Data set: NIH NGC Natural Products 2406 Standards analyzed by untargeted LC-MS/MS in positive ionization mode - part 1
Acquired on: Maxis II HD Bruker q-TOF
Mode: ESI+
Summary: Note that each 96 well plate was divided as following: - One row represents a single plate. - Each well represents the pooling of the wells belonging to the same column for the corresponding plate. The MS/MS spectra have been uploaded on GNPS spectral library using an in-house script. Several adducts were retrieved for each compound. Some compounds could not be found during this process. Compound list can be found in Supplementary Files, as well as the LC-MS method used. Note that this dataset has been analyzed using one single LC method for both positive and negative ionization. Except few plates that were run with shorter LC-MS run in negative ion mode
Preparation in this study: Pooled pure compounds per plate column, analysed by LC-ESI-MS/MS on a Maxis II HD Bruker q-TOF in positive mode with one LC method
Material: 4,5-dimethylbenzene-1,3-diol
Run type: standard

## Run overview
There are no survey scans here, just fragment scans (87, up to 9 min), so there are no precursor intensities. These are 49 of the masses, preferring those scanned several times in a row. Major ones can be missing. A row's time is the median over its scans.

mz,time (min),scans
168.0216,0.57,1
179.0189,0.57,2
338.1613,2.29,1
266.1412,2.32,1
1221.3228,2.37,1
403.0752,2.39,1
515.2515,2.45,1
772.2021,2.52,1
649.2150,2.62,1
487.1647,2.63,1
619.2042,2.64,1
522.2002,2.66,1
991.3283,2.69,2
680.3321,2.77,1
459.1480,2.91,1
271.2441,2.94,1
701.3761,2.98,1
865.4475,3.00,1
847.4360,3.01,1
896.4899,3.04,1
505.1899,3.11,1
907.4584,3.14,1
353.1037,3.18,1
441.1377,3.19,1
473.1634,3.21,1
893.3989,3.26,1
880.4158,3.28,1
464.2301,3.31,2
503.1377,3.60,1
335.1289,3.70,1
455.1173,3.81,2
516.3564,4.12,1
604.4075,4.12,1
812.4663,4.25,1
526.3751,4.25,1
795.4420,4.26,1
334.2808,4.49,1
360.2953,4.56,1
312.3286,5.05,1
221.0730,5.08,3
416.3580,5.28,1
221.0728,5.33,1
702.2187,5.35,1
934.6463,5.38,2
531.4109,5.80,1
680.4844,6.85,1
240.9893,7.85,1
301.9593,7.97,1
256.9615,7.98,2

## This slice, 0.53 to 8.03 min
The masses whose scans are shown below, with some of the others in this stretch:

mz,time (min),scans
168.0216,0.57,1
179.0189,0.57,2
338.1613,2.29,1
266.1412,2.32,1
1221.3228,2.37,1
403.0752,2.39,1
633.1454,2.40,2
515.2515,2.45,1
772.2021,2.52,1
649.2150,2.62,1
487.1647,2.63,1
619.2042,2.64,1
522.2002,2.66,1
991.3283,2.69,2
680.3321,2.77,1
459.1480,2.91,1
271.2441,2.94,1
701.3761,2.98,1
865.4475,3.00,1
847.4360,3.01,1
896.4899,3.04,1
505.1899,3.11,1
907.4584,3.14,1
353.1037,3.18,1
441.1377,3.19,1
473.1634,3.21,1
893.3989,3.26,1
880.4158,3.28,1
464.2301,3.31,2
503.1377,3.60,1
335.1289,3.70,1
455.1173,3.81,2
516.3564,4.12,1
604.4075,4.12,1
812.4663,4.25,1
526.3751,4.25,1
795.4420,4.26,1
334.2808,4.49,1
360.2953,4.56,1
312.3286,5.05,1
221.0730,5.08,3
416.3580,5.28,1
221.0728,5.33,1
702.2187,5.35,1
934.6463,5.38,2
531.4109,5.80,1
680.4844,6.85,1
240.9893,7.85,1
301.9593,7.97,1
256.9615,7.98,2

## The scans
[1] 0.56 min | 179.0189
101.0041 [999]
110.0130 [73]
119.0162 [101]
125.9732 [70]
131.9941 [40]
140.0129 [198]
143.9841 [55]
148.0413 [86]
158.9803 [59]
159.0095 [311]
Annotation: Ion formula probably C4H12NaO2S2+.

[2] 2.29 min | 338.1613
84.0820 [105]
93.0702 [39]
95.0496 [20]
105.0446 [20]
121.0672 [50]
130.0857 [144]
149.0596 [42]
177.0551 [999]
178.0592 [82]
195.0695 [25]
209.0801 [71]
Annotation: Fragments: 209.0801 C11H13O4+, 177.0551 C10H9O3+, 130.0857 C6H12NO2+, 84.0820 C5H10N+. Ion formula probably C17H24NO6+.

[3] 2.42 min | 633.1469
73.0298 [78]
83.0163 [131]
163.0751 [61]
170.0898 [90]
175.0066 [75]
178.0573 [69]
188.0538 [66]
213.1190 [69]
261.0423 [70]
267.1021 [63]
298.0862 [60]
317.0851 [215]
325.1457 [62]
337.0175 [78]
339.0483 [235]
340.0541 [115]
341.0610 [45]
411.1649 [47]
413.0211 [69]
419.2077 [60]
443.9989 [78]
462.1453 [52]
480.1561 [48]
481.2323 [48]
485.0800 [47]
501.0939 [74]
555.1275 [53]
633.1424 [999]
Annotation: Peaks explained: 163.0751 C10H11O2+, 73.0298 C3H5O2+. Ion formula probably C27H30NaO16+.

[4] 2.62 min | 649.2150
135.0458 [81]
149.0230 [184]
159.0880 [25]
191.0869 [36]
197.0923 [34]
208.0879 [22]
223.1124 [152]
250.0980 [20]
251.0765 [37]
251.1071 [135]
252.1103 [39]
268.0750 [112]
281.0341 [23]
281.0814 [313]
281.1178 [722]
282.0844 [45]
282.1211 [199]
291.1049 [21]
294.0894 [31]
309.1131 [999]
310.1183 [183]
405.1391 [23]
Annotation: Assigned product ions: 309.1131 C19H17O4+, 281.1178 C18H17O3+, 281.0814 C17H13O4+. Ion formula probably C31H37O15+.

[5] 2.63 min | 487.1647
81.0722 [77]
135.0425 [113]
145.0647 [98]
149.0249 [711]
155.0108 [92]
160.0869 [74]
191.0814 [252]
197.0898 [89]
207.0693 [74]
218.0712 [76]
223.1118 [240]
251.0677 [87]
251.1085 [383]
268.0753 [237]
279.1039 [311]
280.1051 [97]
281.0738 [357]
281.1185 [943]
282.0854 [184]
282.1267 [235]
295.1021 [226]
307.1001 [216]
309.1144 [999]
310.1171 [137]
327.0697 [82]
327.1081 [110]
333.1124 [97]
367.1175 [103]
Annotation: Mass differences fit C6H12O6 to 307.1001. Assigned product ions: 281.1185 C18H17O3+, 149.0249 C8H5O3+. Ion formula probably C25H27O10+.

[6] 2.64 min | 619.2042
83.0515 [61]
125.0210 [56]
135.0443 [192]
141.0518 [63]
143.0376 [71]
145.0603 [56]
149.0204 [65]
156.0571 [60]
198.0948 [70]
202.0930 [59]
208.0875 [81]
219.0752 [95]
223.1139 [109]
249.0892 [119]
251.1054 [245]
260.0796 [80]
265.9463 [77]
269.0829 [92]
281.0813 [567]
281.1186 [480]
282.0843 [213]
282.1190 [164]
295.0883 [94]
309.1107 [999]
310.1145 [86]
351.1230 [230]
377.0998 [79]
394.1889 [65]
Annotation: Assigned product ions: 309.1107 C19H17O4+, 281.1186 C18H17O3+, 281.0813 C17H13O4+, 251.1054 C17H15O2+. Composition C30H35O14+; not identified further.
Ranked candidates for C30H36O15 [M+H-H2O]+: COc1cc(C(O)CCOC2OC(COC3OCC(O)C(O)C3O)C(O)C(O)C2O)cc2cc(-c3ccc4c(c3)OCO4)oc12 15% | other 85%

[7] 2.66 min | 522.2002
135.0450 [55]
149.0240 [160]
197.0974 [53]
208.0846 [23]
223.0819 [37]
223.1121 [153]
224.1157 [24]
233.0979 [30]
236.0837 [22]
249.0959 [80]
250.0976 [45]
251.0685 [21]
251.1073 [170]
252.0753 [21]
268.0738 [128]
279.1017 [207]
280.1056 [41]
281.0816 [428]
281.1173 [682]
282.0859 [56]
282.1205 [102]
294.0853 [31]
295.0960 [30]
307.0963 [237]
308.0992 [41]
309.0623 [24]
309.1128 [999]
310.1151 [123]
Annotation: Fragment formulas: 309.1128 C19H17O4+, 281.1173 C18H17O3+, 281.0816 C17H13O4+, 279.1017 C18H15O3+, 251.1073 C17H15O2+, 149.0240 C8H5O3+. Likely COc1cc(C(O)CCOC2OC(CO)C(O)C(O)C2O)cc2cc(-c3ccc4c(c3)OCO4)oc12 or a close isomer (C25H28O11, [M+NH4]+). Likely class: 2-arylbenzofuran flavonoids.

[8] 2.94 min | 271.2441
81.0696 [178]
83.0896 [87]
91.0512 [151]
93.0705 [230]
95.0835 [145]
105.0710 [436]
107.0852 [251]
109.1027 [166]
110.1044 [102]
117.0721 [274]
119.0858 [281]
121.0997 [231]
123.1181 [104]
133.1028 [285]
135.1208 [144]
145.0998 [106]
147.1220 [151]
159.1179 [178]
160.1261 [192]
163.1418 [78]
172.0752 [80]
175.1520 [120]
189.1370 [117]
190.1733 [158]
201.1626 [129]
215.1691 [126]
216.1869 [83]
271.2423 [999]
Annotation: Fragment formulas: 133.1028 C10H13+, 119.0858 C9H11+, 105.0710 C8H9+. Composition C20H31+; not identified further.

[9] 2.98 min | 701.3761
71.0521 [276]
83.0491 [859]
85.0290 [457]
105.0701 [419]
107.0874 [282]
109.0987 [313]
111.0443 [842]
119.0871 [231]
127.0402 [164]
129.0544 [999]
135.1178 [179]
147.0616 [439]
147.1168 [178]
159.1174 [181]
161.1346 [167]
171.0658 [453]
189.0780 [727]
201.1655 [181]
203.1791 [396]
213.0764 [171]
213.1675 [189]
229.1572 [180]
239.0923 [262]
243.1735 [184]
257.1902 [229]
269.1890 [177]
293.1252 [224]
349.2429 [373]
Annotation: Assigned ions: 189.0780 C8H13O5+, 171.0658 C8H11O4+, 129.0544 C6H9O3+, 111.0443 C6H7O2+, 85.0290 C4H5O2+, 83.0491 C5H7O+. Ion formula probably C35H57O14+.

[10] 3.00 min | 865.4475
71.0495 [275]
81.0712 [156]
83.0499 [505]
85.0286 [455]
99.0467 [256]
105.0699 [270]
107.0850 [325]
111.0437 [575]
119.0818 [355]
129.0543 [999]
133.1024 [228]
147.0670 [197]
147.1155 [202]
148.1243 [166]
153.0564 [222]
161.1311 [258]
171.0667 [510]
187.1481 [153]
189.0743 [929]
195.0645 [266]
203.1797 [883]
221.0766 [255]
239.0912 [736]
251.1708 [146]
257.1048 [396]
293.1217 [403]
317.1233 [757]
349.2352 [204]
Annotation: Assigned ions: 189.0743 C8H13O5+, 129.0543 C6H9O3+. [M+H]+ of C41H68O19; a weak lead is C=CC(C)(O)CCC=C(C)CCC=C(C)COC1OC(C)C(OC2OC(C)C(OC3OC(C)C(OC4OC(C)C(OC(C)=O)C(O)C4O)C(O)C3O)C(O)C2O)C(O)C1O or something close to it. Likely class: Prenol lipids.

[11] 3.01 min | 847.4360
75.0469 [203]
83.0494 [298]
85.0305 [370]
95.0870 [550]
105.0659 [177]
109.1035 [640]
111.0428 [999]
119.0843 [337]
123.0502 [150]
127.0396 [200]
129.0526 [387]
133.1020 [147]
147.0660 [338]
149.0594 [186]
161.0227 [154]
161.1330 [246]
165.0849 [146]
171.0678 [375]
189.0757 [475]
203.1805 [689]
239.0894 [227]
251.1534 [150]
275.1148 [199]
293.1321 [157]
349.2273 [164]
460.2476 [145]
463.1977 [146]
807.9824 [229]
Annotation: Assigned ions: 203.1805 C15H23+, 111.0428 C6H7O2+, 95.0870 C7H11+. [M+H-H2O]+ of C41H68O19; a weak lead is C=CC(C)(O)CCC=C(C)CCC=C(C)COC1OC(C)C(OC2OC(C)C(OC3OC(C)C(OC4OC(C)C(OC(C)=O)C(O)C4O)C(O)C3O)C(O)C2O)C(O)C1O or something close to it.
Ranked candidates for C41H68O19 [M+H-H2O]+: C=CC(C)(O)CCC=C(C)CCC=C(C)COC1OC(C)C(OC2OC(C)C(OC3OC(C)C(OC4OC(C)C(OC(C)=O)C(O)C4O)C(O)C3O)C(O)C2O)C(O)C1O 15% | other 85%

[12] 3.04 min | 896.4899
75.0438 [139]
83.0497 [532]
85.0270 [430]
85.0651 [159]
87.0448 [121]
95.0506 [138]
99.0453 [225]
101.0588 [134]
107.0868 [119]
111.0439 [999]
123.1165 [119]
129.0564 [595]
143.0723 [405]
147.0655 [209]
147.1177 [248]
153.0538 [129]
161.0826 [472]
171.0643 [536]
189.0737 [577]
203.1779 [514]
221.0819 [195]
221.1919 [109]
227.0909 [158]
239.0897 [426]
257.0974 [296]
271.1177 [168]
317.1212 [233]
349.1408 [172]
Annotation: Peaks explained: 189.0737 C8H13O5+, 129.0564 C6H9O3+, 111.0439 C6H7O2+. Ion formula probably C42H74NO19+.

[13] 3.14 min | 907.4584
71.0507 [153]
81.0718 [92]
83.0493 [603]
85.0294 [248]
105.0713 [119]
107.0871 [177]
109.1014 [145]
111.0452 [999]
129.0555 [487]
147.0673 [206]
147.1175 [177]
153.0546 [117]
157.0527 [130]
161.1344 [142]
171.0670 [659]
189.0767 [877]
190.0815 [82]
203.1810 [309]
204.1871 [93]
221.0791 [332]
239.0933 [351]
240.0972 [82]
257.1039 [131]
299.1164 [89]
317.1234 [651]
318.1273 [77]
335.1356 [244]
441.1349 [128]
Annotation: Fragments: 189.0767 C8H13O5+, 171.0670 C8H11O4+, 111.0452 C6H7O2+. C43H71O20+; most likely C43H70O20 as [M+H]+. No structure assigned.
Ranked candidates for C43H70O20 [M+H]+: C=CC(C)(O)CCC=C(C)CCC=C(C)COC1OC(C)C(OC2OC(C)C(OC3OC(C)C(OC4OC(C)C(OC(C)=O)C(O)C4O)C(O)C3O)C(O)C2O)C(OC(C)=O)C1O (in silico) 12% | C=CC(C)(CCC=C(C)CCC=C(C)COC1OC(C)C(OC2OC(C)C(OC3OC(C)C(OC4OC(C)C(OC(C)=O)C(O)C4O)C(O)C3O)C(O)C2O)C(O)C1O)OC(C)=O (in silico) 3% | other 85%

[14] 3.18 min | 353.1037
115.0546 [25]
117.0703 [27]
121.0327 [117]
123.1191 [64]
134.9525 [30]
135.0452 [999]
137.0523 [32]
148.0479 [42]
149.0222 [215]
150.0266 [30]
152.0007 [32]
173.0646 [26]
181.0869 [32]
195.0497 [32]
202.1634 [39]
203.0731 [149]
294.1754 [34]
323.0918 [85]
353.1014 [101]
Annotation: Assigned product ions: 323.0918 C19H15O5+, 149.0222 C8H5O3+, 135.0452 C8H7O2+. Composition C20H17O6+; not identified further.
Ranked candidates for C20H18O7 [M+H-H2O]+: Sesaminone, O=C(c1ccc2c(c1)OCO2)C1COC(c2ccc3c(c2)OCO3)C1CO 13% | paulownin, OC12COC(c3ccc4c(c3)OCO4)C1COC2c1ccc2c(c1)OCO2 9% | 4-Hydroxysesamin, OC1OC(c2ccc3c(c2)OCO3)C2COC(c3ccc4c(c3)OCO4)C12 8% | OC1(c2ccc3c(c2)OCO3)OCC2C(c3ccc4c(c3)OCO4)OCC21 (in silico) 4% | other 66%

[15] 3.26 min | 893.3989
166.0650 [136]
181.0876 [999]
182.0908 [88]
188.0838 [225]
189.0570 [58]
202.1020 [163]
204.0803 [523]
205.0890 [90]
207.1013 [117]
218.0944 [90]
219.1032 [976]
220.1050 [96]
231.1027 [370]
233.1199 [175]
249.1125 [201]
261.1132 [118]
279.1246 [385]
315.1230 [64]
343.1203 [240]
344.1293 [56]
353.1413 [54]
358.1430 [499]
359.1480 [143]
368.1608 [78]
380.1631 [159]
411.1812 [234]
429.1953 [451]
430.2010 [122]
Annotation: Assigned ions: 279.1246 C15H19O5+, 231.1027 C14H15O3+, 219.1032 C13H15O3+, 181.0876 C10H13O3+. Composition C48H61O16+; not identified further. Likely class: Organooxygen compounds.

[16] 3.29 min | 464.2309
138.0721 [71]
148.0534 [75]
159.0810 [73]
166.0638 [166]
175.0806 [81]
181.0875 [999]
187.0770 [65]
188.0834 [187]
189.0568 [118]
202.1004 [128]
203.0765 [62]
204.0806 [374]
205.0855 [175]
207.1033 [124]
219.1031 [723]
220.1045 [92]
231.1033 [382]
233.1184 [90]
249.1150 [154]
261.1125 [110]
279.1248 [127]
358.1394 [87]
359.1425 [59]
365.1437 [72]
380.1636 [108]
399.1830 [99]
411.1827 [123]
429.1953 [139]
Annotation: Assigned product ions: 219.1031 C13H15O3+, 181.0875 C10H13O3+. Composition C24H34NO8+; not identified further.

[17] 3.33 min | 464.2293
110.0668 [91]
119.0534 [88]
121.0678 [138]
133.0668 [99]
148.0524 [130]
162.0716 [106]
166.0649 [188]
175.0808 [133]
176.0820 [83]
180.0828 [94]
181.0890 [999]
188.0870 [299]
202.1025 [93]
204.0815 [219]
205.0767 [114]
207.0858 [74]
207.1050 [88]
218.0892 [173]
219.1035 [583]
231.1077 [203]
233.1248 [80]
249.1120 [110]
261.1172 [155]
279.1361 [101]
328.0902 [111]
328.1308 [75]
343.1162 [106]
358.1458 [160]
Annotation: Composition C24H34NO8+; not identified further.

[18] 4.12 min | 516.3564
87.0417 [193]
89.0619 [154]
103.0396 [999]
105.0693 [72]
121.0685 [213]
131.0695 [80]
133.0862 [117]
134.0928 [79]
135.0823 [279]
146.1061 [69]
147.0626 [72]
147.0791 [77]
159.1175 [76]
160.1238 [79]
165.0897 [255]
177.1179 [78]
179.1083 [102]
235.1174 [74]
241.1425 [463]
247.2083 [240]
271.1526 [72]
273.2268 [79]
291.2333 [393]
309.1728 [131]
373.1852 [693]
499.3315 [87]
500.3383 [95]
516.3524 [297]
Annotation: Peaks explained: 373.1852 C18H29O8+, 291.2333 C19H31O2+, 241.1425 C13H21O4+, 165.0897 C10H13O2+, 135.0823 C9H11O+, 103.0396 C4H7O3+. C27H50NO8+; most likely C27H46O8 as [M+NH4]+. No structure assigned.
Ranked candidates for C27H46O8 [M+NH4]+: CCCCCCCCCc1ccc(OCCOCCOCCOCCOCCOCC(=O)O)cc1 40% | CCCCCCC(C)(C)c1ccc(OCCOCCOCCOCCOCCOCC(=O)O)cc1 (in silico) 6% | CCC(C)CCC(CC)c1ccc(OCCOCCOCCOCCOCCOCC(=O)O)cc1 3% | other 51%

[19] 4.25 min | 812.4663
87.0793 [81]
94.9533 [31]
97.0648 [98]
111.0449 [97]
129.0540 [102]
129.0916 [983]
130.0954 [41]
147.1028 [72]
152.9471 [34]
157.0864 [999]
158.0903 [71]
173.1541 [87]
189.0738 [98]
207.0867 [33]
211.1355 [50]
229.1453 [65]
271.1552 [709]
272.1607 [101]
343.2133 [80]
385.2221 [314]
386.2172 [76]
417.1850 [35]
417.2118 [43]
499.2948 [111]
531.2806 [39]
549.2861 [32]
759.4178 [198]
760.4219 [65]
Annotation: Assigned product ions: 157.0864 C8H13O3+, 129.0916 C7H13O2+. Likely CCC(C)C(OC(C)=O)C(=O)OC(C(=O)OC(C(=O)OC(C(=O)OC(C(=O)OCC(O)C(O)C(O)C(O)CO)C(C)CC)C(C)CC)C(C)CC)C(C)CC or a close isomer (C38H66O17, [M+NH4]+).
Ranked candidates for C38H66O17 [M+NH4]+: CCC(C)C(OC(C)=O)C(=O)OC(C(=O)OC(C(=O)OC(C(=O)OC(C(=O)OCC(O)C(O)C(O)C(O)CO)C(C)CC)C(C)CC)C(C)CC)C(C)CC 32% | CCC(C)C(OC(C)=O)C(=O)OC(C(=O)OC(C(=O)OC(C(=O)OC(C(=O)OC(CO)C(O)C(O)C(O)CO)C(C)CC)C(C)CC)C(C)CC)C(C)CC 22% | CCC(C)C(OC(C)=O)C(=O)OC(C(=O)OC(C(=O)OC(C(=O)OC(C(=O)OC(C(O)CO)C(O)C(O)CO)C(C)CC)C(C)CC)C(C)CC)C(C)CC (in silico) 4% | other 42%

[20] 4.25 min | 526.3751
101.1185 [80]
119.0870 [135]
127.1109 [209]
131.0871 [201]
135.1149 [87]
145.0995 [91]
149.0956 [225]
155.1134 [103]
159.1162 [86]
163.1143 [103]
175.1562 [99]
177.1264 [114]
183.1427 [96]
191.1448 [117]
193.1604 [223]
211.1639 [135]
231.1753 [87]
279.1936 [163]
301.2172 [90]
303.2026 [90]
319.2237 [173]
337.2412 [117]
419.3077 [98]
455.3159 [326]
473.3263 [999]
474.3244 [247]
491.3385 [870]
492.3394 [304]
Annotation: Mass differences fit H2O + NH3 to 491.3385. Peaks explained: 491.3385 C29H47O6+, 474.3244 C28H44NO5+, 473.3263 C29H45O5+, 455.3159 C29H43O4+. Ion formula probably C29H52NO7+.

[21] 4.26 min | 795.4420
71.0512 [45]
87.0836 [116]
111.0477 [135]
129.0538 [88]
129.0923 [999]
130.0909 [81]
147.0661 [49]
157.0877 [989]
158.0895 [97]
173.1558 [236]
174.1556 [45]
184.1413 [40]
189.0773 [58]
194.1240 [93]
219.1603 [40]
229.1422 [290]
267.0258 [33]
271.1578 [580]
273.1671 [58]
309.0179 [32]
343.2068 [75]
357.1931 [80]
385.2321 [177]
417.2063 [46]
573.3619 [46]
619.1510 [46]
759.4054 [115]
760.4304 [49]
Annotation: Appears at about the same time as scan 19, and the two masses fit one molecule, C38H66O17, as [M+NH4]+ there and [M+H]+ here. Going by this scan only: Assigned ions: 157.0877 C8H13O3+, 129.0923 C7H13O2+. CCC(C)C(OC(C)=O)C(=O)OC(C(=O)OC(C(=O)OC(C(=O)OC(C(=O)OC(CO)C(O)C(O)C(O)CO)C(C)CC)C(C)CC)C(C)CC)C(C)CC or a close isomer (C38H66O17, [M+H]+). Likely class: Peptidomimetics.
Ranked candidates for C38H66O17 [M+H]+: CCC(C)C(OC(C)=O)C(=O)OC(C(=O)OC(C(=O)OC(C(=O)OC(C(=O)OC(CO)C(O)C(O)C(O)CO)C(C)CC)C(C)CC)C(C)CC)C(C)CC 27% | CCC(C)C(OC(C)=O)C(=O)OC(C(=O)OC(C(=O)OC(C(=O)OC(C(=O)OCC(O)C(O)C(O)C(O)CO)C(C)CC)C(C)CC)C(C)CC)C(C)CC 12% | CCC(C)C(OC(C)=O)C(=O)OC(C(=O)OC(C(=O)OC(C(=O)OC(C(=O)OC(C(O)CO)C(O)C(O)CO)C(C)CC)C(C)CC)C(C)CC)C(C)CC (in silico) 10% | other 51%

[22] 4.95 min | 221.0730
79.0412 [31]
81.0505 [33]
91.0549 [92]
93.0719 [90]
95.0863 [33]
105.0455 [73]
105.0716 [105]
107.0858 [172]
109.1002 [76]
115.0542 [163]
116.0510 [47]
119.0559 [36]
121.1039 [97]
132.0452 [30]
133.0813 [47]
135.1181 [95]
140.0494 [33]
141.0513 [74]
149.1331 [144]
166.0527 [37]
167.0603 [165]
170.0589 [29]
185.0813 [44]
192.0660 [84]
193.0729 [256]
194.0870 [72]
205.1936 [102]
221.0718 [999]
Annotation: Ion formula probably C14H9N2O+. A better scan would help confirm this.

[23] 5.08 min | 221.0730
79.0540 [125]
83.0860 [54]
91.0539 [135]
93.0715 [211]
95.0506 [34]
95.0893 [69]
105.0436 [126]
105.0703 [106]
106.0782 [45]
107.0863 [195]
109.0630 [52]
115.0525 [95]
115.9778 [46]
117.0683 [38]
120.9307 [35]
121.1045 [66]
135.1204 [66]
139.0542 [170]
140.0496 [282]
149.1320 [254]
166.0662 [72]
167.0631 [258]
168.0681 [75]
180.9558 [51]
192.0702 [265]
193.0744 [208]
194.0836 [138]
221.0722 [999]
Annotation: Assigned ions: 193.0744 C13H9N2+, 140.0496 C10H6N+, 139.0542 C11H7+. Tentatively Canthin-6-one, O=c1ccc2nccc3c4ccccc4n1c23 (C14H8N2O, [M+H]+).

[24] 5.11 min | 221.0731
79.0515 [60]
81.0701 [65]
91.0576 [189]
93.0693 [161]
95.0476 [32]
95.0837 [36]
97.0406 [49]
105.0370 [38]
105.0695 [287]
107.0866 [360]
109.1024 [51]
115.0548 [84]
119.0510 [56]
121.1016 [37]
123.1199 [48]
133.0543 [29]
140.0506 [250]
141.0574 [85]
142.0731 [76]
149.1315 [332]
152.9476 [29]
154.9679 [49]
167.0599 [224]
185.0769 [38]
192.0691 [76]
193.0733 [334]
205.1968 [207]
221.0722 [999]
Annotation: Ion formula probably C14H9N2O+. A better scan would help confirm this.

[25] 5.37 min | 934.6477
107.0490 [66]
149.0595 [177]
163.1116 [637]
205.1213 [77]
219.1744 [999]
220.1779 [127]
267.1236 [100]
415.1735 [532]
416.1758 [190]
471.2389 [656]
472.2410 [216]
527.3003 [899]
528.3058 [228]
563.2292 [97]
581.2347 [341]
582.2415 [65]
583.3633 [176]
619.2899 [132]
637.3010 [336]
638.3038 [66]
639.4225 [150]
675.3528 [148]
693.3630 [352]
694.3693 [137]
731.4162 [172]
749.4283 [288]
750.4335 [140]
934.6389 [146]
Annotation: Peaks explained: 527.3003 C31H43O7+, 219.1744 C15H23O+. [M+NH4]+ of C56H84O10, probably CC(C)(C)c1cc(CCC(=O)OCC(CO)(COC(=O)CCc2cc(C(C)(C)C)c(O)c(C(C)(C)C)c2)COC(=O)CCc2cc(C(C)(C)C)c(O)c(C(C)(C)C)c2)cc(C(C)(C)C)c1O.
Ranked candidates for C56H84O10 [M+NH4]+: CC(C)(C)c1cc(CCC(=O)OCC(CO)(COC(=O)CCc2cc(C(C)(C)C)c(O)c(C(C)(C)C)c2)COC(=O)CCc2cc(C(C)(C)C)c(O)c(C(C)(C)C)c2)cc(C(C)(C)C)c1O 74% | other 26%

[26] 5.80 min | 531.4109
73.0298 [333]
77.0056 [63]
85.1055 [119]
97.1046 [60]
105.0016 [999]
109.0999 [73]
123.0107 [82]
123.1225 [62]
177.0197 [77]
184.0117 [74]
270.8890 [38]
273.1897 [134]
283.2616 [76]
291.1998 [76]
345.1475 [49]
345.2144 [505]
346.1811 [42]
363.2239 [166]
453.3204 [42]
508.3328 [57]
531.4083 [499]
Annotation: Fragment formulas: 363.2239 C18H35O5S+, 105.0016 C3H5O2S+, 73.0298 C3H5O2+. C30H59O5S+; most likely C30H58O5S as [M+H]+. No structure assigned. Likely class: Carboxylic acids and derivatives.
Ranked candidates for C30H58O5S [M+H]+: Didodecyl 3,3'-sulphinylbispropionate, CCCCCCCCCCCCOC(=O)CC[S+]([O-])CCC(=O)OCCCCCCCCCCCC 44% | CCCCCCCCCCCCOC(=O)CCSCCC(=O)OCCCCCCC(O)CCCCC 4% | CCCCCCCCCCCCOC(=O)CCSCC(O)C(=O)OCCCCCCCCCCCC 3% | CCCCCCCCCCCCOC(=O)CCSCCC(=O)OCCCCCCCCCCCCO (in silico) 3% | other 46%

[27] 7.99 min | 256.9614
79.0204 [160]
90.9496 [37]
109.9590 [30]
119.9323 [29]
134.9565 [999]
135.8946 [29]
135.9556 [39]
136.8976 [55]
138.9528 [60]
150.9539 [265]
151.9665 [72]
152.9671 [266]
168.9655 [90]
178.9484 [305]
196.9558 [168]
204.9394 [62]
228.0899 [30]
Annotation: Likely inorganic or metal-containing ion.

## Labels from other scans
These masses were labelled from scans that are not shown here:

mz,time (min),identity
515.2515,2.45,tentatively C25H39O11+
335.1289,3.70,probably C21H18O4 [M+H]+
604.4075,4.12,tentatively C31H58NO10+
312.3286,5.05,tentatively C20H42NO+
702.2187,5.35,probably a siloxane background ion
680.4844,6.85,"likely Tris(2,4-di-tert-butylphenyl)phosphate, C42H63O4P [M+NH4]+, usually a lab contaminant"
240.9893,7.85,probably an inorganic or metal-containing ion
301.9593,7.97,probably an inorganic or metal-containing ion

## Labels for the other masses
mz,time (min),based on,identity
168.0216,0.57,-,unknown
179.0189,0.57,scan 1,tentatively C4H12NaO2S2+
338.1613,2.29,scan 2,tentatively C17H24NO6+
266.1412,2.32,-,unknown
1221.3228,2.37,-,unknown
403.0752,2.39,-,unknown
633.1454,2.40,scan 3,tentatively C27H30NaO16+
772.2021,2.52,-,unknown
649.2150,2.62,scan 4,tentatively C31H37O15+
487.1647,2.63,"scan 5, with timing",probably [M+H-H2O]+ of the molecule that gives 522.2002 (C25H28O11)
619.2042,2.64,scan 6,C30H35O14+
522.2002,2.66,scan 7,"likely COc1cc(C(O)CCOC2OC(CO)C(O)C(O)C2O)cc2cc(-c3ccc4c(c3)OCO4)oc12 or an isomer, C25H28O11 [M+NH4]+"
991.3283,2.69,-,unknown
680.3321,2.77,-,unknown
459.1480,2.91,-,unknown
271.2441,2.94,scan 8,C20H31+
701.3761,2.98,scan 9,tentatively C35H57O14+
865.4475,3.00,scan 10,"tentatively C=CC(C)(O)CCC=C(C)CCC=C(C)COC1OC(C)C(OC2OC(C)C(OC3OC(C)C(OC4OC(C)C(OC(C)=O)C(O)C4O)C(O)C3O)C(O)C2O)C(O)C1O or an isomer, C41H68O19 [M+H]+"
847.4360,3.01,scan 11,"tentatively C=CC(C)(O)CCC=C(C)CCC=C(C)COC1OC(C)C(OC2OC(C)C(OC3OC(C)C(OC4OC(C)C(OC(C)=O)C(O)C4O)C(O)C3O)C(O)C2O)C(O)C1O or an isomer, C41H68O19 [M+H-H2O]+"
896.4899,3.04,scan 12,tentatively C42H74NO19+
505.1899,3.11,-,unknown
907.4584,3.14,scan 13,probably C43H70O20 [M+H]+
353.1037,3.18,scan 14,C20H17O6+
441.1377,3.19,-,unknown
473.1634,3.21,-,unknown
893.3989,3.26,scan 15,C48H61O16+
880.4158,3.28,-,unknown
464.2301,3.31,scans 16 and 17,C24H34NO8+
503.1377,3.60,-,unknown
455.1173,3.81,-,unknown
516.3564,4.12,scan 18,probably C27H46O8 [M+NH4]+
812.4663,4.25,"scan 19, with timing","likely CCC(C)C(OC(C)=O)C(=O)OC(C(=O)OC(C(=O)OC(C(=O)OC(C(=O)OCC(O)C(O)C(O)C(O)CO)C(C)CC)C(C)CC)C(C)CC)C(C)CC or an isomer, C38H66O17 [M+NH4]+, though it may just be [M+NH4]+ of the molecule that gives 795.4420 (C38H66O17)"
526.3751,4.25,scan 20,tentatively C29H52NO7+
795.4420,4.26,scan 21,"CCC(C)C(OC(C)=O)C(=O)OC(C(=O)OC(C(=O)OC(C(=O)OC(C(=O)OC(CO)C(O)C(O)C(O)CO)C(C)CC)C(C)CC)C(C)CC)C(C)CC or an isomer, C38H66O17 [M+H]+"
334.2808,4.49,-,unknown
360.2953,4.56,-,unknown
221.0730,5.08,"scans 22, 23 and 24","tentatively Canthin-6-one, C14H8N2O [M+H]+"
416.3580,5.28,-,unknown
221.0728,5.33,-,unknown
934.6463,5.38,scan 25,"likely CC(C)(C)c1cc(CCC(=O)OCC(CO)(COC(=O)CCc2cc(C(C)(C)C)c(O)c(C(C)(C)C)c2)COC(=O)CCc2cc(C(C)(C)C)c(O)c(C(C)(C)C)c2)cc(C(C)(C)C)c1O, C56H84O10 [M+NH4]+, usually a lab contaminant"
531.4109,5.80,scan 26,probably C30H58O5S [M+H]+
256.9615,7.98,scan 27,probably an inorganic or metal-containing ion

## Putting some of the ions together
- At 2.66 min, 2 masses probably come from one molecule, likely COc1cc(C(O)CCOC2OC(CO)C(O)C(O)C2O)cc2cc(-c3ccc4c(c3)OCO4)oc12 or an isomer (C25H28O11): 522.2002 [M+NH4]+ and 487.1647 [M+H-H2O]+.